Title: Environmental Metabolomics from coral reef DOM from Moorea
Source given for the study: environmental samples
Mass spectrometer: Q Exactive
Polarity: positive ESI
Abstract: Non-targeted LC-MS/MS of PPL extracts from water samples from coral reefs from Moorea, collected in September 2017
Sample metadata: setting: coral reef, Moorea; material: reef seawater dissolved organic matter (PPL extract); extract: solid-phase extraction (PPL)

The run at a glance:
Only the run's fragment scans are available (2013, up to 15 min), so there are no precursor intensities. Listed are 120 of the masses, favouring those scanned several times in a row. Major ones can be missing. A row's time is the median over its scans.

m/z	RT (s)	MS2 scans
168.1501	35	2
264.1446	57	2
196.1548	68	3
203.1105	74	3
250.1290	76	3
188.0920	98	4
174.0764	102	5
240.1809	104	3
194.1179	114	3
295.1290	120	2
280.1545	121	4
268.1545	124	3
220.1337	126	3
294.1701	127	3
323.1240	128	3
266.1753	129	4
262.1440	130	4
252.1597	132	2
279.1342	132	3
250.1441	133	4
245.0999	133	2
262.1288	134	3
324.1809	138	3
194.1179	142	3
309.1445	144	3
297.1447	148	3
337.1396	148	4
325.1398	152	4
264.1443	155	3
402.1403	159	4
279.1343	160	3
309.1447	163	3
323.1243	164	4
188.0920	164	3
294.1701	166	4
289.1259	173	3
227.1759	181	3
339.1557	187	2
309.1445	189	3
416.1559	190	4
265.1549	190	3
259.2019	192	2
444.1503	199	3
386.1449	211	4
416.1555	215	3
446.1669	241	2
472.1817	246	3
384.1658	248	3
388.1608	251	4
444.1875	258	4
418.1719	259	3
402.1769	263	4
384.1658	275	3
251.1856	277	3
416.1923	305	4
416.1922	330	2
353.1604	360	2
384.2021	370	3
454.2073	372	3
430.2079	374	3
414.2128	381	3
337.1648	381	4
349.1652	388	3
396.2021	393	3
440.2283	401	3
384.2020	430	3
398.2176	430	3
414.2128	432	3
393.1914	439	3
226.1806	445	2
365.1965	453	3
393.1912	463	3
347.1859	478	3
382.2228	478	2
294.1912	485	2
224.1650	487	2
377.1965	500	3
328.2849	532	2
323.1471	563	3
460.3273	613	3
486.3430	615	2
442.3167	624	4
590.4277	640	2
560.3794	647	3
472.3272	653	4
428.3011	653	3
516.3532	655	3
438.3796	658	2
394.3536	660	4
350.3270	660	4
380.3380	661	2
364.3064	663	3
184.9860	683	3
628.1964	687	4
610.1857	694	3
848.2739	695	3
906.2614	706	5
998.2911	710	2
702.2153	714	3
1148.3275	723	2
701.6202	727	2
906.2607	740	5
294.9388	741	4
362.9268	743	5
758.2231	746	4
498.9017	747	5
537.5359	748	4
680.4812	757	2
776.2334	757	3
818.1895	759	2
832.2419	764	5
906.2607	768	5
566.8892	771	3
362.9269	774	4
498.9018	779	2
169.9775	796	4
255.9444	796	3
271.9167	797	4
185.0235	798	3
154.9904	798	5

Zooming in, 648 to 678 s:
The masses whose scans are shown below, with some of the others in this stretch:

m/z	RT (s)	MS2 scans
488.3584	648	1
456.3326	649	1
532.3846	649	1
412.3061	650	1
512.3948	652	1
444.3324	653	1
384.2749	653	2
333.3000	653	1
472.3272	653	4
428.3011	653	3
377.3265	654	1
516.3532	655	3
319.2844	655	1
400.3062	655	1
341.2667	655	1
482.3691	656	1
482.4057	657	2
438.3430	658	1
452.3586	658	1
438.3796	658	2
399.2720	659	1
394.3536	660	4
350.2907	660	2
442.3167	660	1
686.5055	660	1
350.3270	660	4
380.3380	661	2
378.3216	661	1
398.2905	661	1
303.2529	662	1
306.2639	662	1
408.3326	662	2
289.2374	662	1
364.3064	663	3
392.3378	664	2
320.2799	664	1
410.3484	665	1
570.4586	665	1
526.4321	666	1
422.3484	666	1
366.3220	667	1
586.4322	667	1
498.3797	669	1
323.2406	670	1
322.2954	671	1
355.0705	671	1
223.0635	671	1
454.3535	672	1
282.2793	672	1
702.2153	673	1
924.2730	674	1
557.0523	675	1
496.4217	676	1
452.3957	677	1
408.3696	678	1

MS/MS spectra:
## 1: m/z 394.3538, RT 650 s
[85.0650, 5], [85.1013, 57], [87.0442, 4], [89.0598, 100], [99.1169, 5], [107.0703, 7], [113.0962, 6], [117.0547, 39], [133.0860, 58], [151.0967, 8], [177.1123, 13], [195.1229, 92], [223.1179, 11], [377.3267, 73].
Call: Neutral losses: NH3 to 377.3267. By mass alone: 151.0967 C6H15O4+, 133.0860 C6H13O3+, 117.0547 C5H9O3+, 113.0962 C7H13O+, 107.0703 C4H11O3+, 89.0598 C4H9O2+, 85.1013 C6H13+, 85.0650 C5H9O+. Often a marker: 133.0860 (polyethylene glycol unit), 89.0598 (polyethylene glycol unit); isomers are possible.

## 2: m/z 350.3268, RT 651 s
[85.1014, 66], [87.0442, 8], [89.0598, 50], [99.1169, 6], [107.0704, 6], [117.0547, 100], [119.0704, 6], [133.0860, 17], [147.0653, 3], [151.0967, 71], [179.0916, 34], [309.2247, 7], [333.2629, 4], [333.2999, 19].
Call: Likely formula C19H40O4 ([M+NH4]+, ion C19H44NO4+). Confidence 0.99.
Structure candidates for C19H40O4 [M+NH4]+, most likely first: 2-[2-(2-tridecoxyethoxy)ethoxy]ethanol, CCCCCCCCCCCCCOCCOCCOCCO (48%); not listed (52%)
Peak formulas, by exact mass: 333.2999: C19H41O4+ (NH3 lost); 151.0967: C6H15O4+; 119.0704: C5H11O3+; 117.0547: C5H9O3+; 107.0704: C4H11O3+; 99.1169: C7H15+; 87.0442: C4H7O2+; 85.1014: C6H13+

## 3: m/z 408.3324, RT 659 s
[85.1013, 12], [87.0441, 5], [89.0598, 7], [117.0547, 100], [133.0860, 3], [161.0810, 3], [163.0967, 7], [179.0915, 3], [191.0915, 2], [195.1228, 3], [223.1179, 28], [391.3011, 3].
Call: Likely methyl 2-[2-[2-(2-dodecoxyethoxy)ethoxy]ethoxy]acetate, CCCCCCCCCCCCOCCOCCOCCOCC(=O)OC or a close isomer (C21H42O6, [M+NH4]+). Confidence 0.73.
Peak formulas, by exact mass: 223.1179: C9H19O6+; 163.0967: C7H15O4+; 117.0547: C5H9O3+; 87.0441: C4H7O2+; 85.1013: C6H13+

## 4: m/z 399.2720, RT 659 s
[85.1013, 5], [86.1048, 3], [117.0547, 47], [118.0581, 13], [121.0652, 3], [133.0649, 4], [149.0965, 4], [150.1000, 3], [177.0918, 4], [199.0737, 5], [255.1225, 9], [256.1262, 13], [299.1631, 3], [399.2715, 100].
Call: Likely formula C20H40O6 ([M+Na]+, ion C20H40NaO6+). Another ion of the same compound would help confirm this. Confidence 0.88.
Peak formulas, by exact mass: 399.2715: C20H40NaO6+ (precursor); 177.0918: C11H13O2+; 149.0965: C10H13O+; 133.0649: C9H9O+; 121.0652: C8H9O+; 117.0547: C5H9O3+; 85.1013: C6H13+

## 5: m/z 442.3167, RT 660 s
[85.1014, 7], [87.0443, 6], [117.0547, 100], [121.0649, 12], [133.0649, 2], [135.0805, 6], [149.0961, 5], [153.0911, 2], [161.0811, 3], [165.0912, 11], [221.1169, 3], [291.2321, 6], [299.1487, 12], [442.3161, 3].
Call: The ion is C24H44NO6+. Confidence 1.00.
Peak formulas, by exact mass: 442.3161: C24H44NO6+ (precursor); 299.1487: C15H23O6+; 291.2321: C19H31O2+; 165.0912: C10H13O2+; 149.0961: C10H13O+; 135.0805: C9H11O+; 121.0649: C8H9O+; 117.0547: C5H9O3+; 87.0443: C4H7O2+; 85.1014: C6H13+

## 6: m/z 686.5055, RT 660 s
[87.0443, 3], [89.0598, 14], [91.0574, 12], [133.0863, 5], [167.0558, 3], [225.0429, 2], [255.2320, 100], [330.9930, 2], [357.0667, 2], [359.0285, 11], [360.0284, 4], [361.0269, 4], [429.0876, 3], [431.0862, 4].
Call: Likely formula C34H68O12 ([M+NH4]+, ion C34H72NO12+). Confidence 0.88.
Structure candidates for C34H68O12 [M+NH4]+, most likely first: CCCCCCCCCCCCCC(=O)OCCOCCOCCOCCOCCOCCOCCOCCOCCOCCO (51%); not listed (49%)
Peak formulas, by exact mass: 255.2320: C16H31O2+; 133.0863: C6H13O3+; 89.0598: C4H9O2+

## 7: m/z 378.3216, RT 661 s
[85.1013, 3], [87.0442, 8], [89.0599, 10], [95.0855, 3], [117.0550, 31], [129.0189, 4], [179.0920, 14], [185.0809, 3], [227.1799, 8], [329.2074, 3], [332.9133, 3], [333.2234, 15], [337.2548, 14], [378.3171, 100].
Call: By mass alone: 129.0189 C5H5O4+, 117.0550 C5H9O3+, 95.0855 C7H11+, 89.0599 C4H9O2+, 87.0442 C4H7O2+, 85.1013 C6H13+. Often a marker: 89.0599 (polyethylene glycol unit); isomers are possible.

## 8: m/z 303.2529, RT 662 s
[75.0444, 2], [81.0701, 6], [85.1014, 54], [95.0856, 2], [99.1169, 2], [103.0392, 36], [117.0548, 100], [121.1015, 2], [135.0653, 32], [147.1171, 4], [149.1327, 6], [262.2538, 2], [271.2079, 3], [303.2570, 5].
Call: The ion is C17H35O4+. Confidence 1.00.
Peak formulas, by exact mass: 303.2570: C17H35O4+ (precursor); 149.1327: C11H17+; 147.1171: C11H15+; 135.0653: C5H11O4+; 117.0548: C5H9O3+; 103.0392: C4H7O3+; 85.1014: C6H13+; 81.0701: C6H9+

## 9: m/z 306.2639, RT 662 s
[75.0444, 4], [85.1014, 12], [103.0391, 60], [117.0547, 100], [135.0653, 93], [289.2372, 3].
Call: The ion is C16H36NO4+. Confidence 0.99.
Peak formulas, by exact mass: 135.0653: C5H11O4+; 117.0547: C5H9O3+; 103.0391: C4H7O3+; 85.1014: C6H13+; 75.0444: C3H7O2+

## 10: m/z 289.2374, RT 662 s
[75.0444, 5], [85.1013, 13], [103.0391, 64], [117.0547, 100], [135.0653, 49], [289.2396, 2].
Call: Likely formula C16H32O4 ([M+H]+, ion C16H33O4+). Confidence 0.96.
Peak formulas, by exact mass: 289.2396: C16H33O4+ (precursor); 135.0653: C5H11O4+; 117.0547: C5H9O3+; 103.0391: C4H7O3+; 85.1013: C6H13+; 75.0444: C3H7O2+

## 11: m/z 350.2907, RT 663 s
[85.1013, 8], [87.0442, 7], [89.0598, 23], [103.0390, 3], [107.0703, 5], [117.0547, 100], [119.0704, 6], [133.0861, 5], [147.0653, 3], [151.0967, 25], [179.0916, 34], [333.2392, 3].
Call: Likely formula C18H36O5 ([M+NH4]+, ion C18H40NO5+). Confidence 0.96. Likely class: Carboxylic acids and derivatives.
Structure candidates for C18H36O5 [M+NH4]+, most likely first: CCCCCCCCCCCOCCOCCOCC(=O)OC (in silico) (8%); CCCCCCCCCCCOCCOCCOCCOC=O (in silico) (4%); not listed (88%)
Peak formulas, by exact mass: 179.0916: C7H15O5+; 151.0967: C6H15O4+; 119.0704: C5H11O3+; 117.0547: C5H9O3+; 107.0703: C4H11O3+; 87.0442: C4H7O2+; 85.1013: C6H13+

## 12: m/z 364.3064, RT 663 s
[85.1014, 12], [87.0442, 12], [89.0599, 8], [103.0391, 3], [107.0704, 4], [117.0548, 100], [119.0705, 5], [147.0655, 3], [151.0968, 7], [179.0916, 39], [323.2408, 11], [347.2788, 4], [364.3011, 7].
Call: Tentatively methyl 2-[2-(2-dodecoxyethoxy)ethoxy]acetate, CCCCCCCCCCCCOCCOCCOCC(=O)OC or a related isomer (C19H38O5, [M+NH4]+). Confidence 0.55.
Peak formulas, by exact mass: 179.0916: C7H15O5+; 151.0968: C6H15O4+; 119.0705: C5H11O3+; 117.0548: C5H9O3+; 87.0442: C4H7O2+; 85.1014: C6H13+

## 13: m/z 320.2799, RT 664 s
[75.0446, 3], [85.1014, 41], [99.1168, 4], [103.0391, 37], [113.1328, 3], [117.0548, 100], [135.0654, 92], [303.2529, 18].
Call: The ion is C17H38NO4+. Confidence 0.99.
Peak formulas, by exact mass: 303.2529: C17H35O4+ (NH3 lost); 135.0654: C5H11O4+; 117.0548: C5H9O3+; 103.0391: C4H7O3+; 99.1168: C7H15+; 85.1014: C6H13+

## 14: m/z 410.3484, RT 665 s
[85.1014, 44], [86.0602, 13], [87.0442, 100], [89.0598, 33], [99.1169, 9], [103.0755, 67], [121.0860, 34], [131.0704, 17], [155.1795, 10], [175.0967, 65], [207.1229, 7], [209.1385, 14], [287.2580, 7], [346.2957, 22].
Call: The ion is C21H48NO6+. Confidence 0.91.
Peak formulas, by exact mass: 346.2957: C19H40NO4+; 209.1385: C9H21O5+; 207.1229: C9H19O5+; 175.0967: C8H15O4+; 155.1795: C11H23+; 131.0704: C6H11O3+; 121.0860: C5H13O3+; 103.0755: C5H11O2+; 99.1169: C7H15+; 87.0442: C4H7O2+; 85.1014: C6H13+

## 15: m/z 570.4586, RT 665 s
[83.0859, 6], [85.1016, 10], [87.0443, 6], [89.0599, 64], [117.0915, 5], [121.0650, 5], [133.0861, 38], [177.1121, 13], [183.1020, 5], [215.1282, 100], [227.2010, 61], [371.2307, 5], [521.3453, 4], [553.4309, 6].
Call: Likely formula C29H60O9 ([M+NH4]+, ion C29H64NO9+). Confidence 0.99.
Structure candidates for C29H60O9 [M+NH4]+, most likely first: CCCCCCCCCCCCCOCCOCCOCCOCCOCCOCCOCCOCCO (37%); CC(C)CCCCCCCCCCOCCOCCOCCOCCOCCOCCOCCOCCO (5%); not listed (58%)
Peak formulas, by exact mass: 553.4309: C29H61O9+ (NH3 lost); 227.2010: C14H27O2+; 215.1282: C11H19O4+; 183.1020: C10H15O3+; 177.1121: C8H17O4+; 133.0861: C6H13O3+; 121.0650: C8H9O+; 117.0915: C6H13O2+; 89.0599: C4H9O2+; 87.0443: C4H7O2+; 85.1016: C6H13+; 83.0859: C6H11+

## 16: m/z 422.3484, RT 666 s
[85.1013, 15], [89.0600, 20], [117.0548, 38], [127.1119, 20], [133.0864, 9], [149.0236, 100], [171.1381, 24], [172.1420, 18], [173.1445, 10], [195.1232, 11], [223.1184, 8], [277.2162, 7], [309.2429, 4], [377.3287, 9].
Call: Likely formula C22H44O6 ([M+NH4]+, ion C22H48NO6+). Confidence 0.73.
Peak formulas, by exact mass: 309.2429: C19H33O3+; 223.1184: C9H19O6+; 195.1232: C8H19O5+; 171.1381: C10H19O2+; 127.1119: C8H15O+; 117.0548: C5H9O3+; 85.1013: C6H13+

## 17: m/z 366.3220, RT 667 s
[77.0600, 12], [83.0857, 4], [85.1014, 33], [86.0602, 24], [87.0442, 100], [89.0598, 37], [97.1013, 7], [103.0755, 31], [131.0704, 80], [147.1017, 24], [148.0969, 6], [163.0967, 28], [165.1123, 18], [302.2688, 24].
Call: The ion is C19H44NO5+. Confidence 0.96. Likely class: Organooxygen compounds.
Peak formulas, by exact mass: 302.2688: C17H36NO3+; 165.1123: C7H17O4+; 163.0967: C7H15O4+; 147.1017: C7H15O3+; 131.0704: C6H11O3+; 103.0755: C5H11O2+; 97.1013: C7H13+; 87.0442: C4H7O2+; 85.1014: C6H13+; 83.0857: C6H11+; 77.0600: C3H9O2+

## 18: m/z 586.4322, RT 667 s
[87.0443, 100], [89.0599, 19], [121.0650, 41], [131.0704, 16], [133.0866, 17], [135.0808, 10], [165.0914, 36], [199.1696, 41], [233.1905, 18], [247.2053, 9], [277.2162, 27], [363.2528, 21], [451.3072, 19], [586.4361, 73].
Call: Ranked ion formulas (unconfirmed): C32H60NO8+, score 0.67. If C32H60NO8+: fragments: 277.2162 C18H29O2+, 247.2053 C17H27O+, 233.1905 C16H25O+, 199.1696 C12H23O2+, 165.0914 C10H13O2+, 135.0808 C9H11O+, 131.0704 C6H11O3+, 121.0650 C8H9O+, 87.0443 C4H7O2+.

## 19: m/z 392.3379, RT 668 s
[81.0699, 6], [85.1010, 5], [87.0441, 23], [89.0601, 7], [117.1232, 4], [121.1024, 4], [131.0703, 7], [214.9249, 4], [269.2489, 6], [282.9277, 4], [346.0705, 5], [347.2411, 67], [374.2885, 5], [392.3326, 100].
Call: By mass alone: 131.0703 C6H11O3+, 89.0601 C4H9O2+, 87.0441 C4H7O2+, 85.1010 C6H13+, 81.0699 C6H9+.

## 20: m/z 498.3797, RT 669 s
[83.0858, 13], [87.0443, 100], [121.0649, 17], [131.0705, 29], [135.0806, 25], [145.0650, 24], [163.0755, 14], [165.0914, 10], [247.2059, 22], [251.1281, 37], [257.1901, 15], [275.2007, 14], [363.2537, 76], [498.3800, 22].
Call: Ranked ion formulas (unconfirmed): C28H52NO6+, score 0.66. If C28H52NO6+: assigned product ions: 257.1901 C18H25O+, 251.1281 C14H19O4+, 247.2059 C17H27O+, 165.0914 C10H13O2+, 163.0755 C10H11O2+, 145.0650 C10H9O+, 135.0806 C9H11O+, 131.0705 C6H11O3+, 121.0649 C8H9O+, 87.0443 C4H7O2+, 83.0858 C6H11+.

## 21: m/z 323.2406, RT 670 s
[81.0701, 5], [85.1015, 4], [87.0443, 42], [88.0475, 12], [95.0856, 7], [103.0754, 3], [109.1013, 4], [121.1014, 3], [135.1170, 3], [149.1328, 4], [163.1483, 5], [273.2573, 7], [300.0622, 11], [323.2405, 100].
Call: By mass alone: 163.1483 C12H19+, 149.1328 C11H17+, 135.1170 C10H15+, 121.1014 C9H13+, 109.1013 C8H13+, 103.0754 C5H11O2+, 95.0856 C7H11+, 87.0443 C4H7O2+, 85.1015 C6H13+, 81.0701 C6H9+.

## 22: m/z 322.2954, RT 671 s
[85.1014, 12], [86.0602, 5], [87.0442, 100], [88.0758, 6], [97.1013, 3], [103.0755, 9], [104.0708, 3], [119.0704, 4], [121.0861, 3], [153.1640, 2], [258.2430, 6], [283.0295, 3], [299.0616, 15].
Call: By mass alone: 103.0755 C5H11O2+, 88.0758 C4H10NO+, 87.0442 C4H7O2+, 85.1014 C6H13+.

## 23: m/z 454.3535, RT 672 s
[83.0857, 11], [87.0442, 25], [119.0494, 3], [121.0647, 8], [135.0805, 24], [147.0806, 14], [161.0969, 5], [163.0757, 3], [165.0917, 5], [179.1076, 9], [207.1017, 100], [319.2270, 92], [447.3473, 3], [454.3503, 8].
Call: Tentative composition C26H48NO5+. Confidence 0.56.
Peak formulas, by exact mass: 454.3503: C26H48NO5+ (precursor); 207.1017: C12H15O3+; 179.1076: C11H15O2+; 165.0917: C10H13O2+; 161.0969: C11H13O+; 147.0806: C10H11O+; 135.0805: C9H11O+; 121.0647: C8H9O+; 87.0442: C4H7O2+; 83.0857: C6H11+

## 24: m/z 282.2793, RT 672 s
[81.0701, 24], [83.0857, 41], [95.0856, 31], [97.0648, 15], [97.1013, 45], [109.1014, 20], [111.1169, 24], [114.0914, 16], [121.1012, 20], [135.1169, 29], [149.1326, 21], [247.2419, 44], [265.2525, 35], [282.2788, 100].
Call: A weak lead: FA 18:1 amide, C18H35NO, [M+H]+. Confidence 0.52.
Peak formulas, by exact mass: 282.2788: C18H36NO+ (precursor); 265.2525: C18H33O+ (NH3 lost); 247.2419: C18H31+ (H2O + NH3 lost); 149.1326: C11H17+; 135.1169: C10H15+; 121.1012: C9H13+; 114.0914: C6H12NO+; 111.1169: C8H15+; 109.1014: C8H13+; 97.1013: C7H13+; 97.0648: C6H9O+; 95.0856: C7H11+; 83.0857: C6H11+; 81.0701: C6H9+

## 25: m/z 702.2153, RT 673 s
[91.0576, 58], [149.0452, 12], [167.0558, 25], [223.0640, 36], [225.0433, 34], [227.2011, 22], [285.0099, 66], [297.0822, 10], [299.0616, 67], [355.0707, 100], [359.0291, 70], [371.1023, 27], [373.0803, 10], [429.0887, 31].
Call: Reads as siloxane background ion. Confidence 0.95.

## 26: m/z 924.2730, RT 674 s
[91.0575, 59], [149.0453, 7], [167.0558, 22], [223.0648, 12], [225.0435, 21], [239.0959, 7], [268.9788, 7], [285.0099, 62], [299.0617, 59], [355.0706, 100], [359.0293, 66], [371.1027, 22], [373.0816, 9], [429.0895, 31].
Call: Reads as siloxane background ion. Confidence 0.95.

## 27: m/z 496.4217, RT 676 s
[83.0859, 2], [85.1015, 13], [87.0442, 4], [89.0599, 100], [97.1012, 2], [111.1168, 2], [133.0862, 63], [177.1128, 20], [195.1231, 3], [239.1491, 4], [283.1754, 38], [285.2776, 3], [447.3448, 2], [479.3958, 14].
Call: Likely formula C26H54O7 ([M+NH4]+, ion C26H58NO7+). Confidence 0.90.
Peak formulas, by exact mass: 479.3958: C26H55O7+ (NH3 lost); 283.1754: C12H27O7+; 239.1491: C10H23O6+; 87.0442: C4H7O2+; 85.1015: C6H13+

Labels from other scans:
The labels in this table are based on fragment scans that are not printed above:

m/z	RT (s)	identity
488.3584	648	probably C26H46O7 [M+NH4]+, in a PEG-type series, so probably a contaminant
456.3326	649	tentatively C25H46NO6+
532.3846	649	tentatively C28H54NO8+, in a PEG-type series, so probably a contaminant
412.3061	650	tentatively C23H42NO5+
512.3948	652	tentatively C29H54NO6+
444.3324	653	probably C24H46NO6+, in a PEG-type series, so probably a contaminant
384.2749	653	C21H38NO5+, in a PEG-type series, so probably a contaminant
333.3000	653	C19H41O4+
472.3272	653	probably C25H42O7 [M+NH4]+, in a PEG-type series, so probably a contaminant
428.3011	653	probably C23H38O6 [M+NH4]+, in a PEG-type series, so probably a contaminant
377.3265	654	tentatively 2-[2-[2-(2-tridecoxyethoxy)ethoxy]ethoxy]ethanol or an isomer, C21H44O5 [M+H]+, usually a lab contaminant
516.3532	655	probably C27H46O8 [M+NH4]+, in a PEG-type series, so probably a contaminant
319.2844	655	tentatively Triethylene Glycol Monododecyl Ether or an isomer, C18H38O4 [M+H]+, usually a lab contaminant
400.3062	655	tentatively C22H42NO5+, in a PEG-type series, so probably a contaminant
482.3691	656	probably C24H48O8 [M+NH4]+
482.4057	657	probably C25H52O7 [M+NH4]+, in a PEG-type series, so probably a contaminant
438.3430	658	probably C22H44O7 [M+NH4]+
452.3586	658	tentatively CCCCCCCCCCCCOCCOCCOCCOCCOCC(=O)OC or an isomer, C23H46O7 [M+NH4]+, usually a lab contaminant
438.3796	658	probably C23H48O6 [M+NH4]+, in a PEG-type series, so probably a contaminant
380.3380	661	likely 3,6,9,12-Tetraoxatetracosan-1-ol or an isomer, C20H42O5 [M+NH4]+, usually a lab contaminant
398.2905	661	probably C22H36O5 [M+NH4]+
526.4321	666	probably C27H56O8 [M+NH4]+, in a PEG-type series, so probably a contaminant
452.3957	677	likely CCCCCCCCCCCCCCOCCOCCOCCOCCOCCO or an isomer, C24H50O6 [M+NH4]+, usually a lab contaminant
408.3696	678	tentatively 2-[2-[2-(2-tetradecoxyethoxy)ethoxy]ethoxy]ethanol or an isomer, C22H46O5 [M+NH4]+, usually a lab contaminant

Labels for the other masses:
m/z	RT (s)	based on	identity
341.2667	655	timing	probably [M+Na]+ of the molecule that gives 319.2844 (tentatively Triethylene Glycol Monododecyl Ether or an isomer), usually a lab contaminant
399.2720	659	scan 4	probably C20H40O6 [M+Na]+
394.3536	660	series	probably a PEG-type polymer or detergent, one of a series 44.026 Da apart in neutral mass
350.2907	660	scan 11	probably C18H36O5 [M+NH4]+
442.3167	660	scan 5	C24H44NO6+
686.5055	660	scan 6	probably C34H68O12 [M+NH4]+
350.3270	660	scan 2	probably C19H40O4 [M+NH4]+, in a PEG-type series, so probably a contaminant
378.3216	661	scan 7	unlabelled
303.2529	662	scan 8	C17H35O4+
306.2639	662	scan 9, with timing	probably [M+NH4]+ of the molecule that gives 289.2374 (C16H32O4)
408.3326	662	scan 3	likely methyl 2-[2-[2-(2-dodecoxyethoxy)ethoxy]ethoxy]acetate or an isomer, C21H42O6 [M+NH4]+, usually a lab contaminant
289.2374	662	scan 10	probably C16H32O4 [M+H]+
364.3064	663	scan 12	tentatively methyl 2-[2-(2-dodecoxyethoxy)ethoxy]acetate or an isomer, C19H38O5 [M+NH4]+, usually a lab contaminant
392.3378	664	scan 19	unlabelled
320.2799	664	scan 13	C17H38NO4+
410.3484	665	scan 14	C21H48NO6+
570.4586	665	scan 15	probably C29H60O9 [M+NH4]+, in a PEG-type series, so probably a contaminant
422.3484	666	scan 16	probably C22H44O6 [M+NH4]+
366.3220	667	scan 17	C19H44NO5+
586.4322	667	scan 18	unlabelled
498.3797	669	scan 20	unlabelled
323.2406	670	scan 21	unlabelled
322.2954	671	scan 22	unlabelled
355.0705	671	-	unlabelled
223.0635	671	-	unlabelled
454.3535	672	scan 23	tentatively C26H48NO5+
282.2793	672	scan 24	tentatively FA 18:1 amide, C18H35NO [M+H]+, usually a lab contaminant
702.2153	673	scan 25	probably a siloxane background ion
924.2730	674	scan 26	probably a siloxane background ion
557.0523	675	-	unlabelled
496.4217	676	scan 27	probably C26H54O7 [M+NH4]+, in a PEG-type series, so probably a contaminant

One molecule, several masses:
- At 655 s, 2 masses probably come from one molecule, tentatively Triethylene Glycol Monododecyl Ether or an isomer (C18H38O4), usually a lab contaminant: 319.2844 [M+H]+ and 341.2667 [M+Na]+.
- At 662 s, 2 masses probably come from one molecule, C16H32O4: 289.2374 [M+H]+ and 306.2639 [M+NH4]+.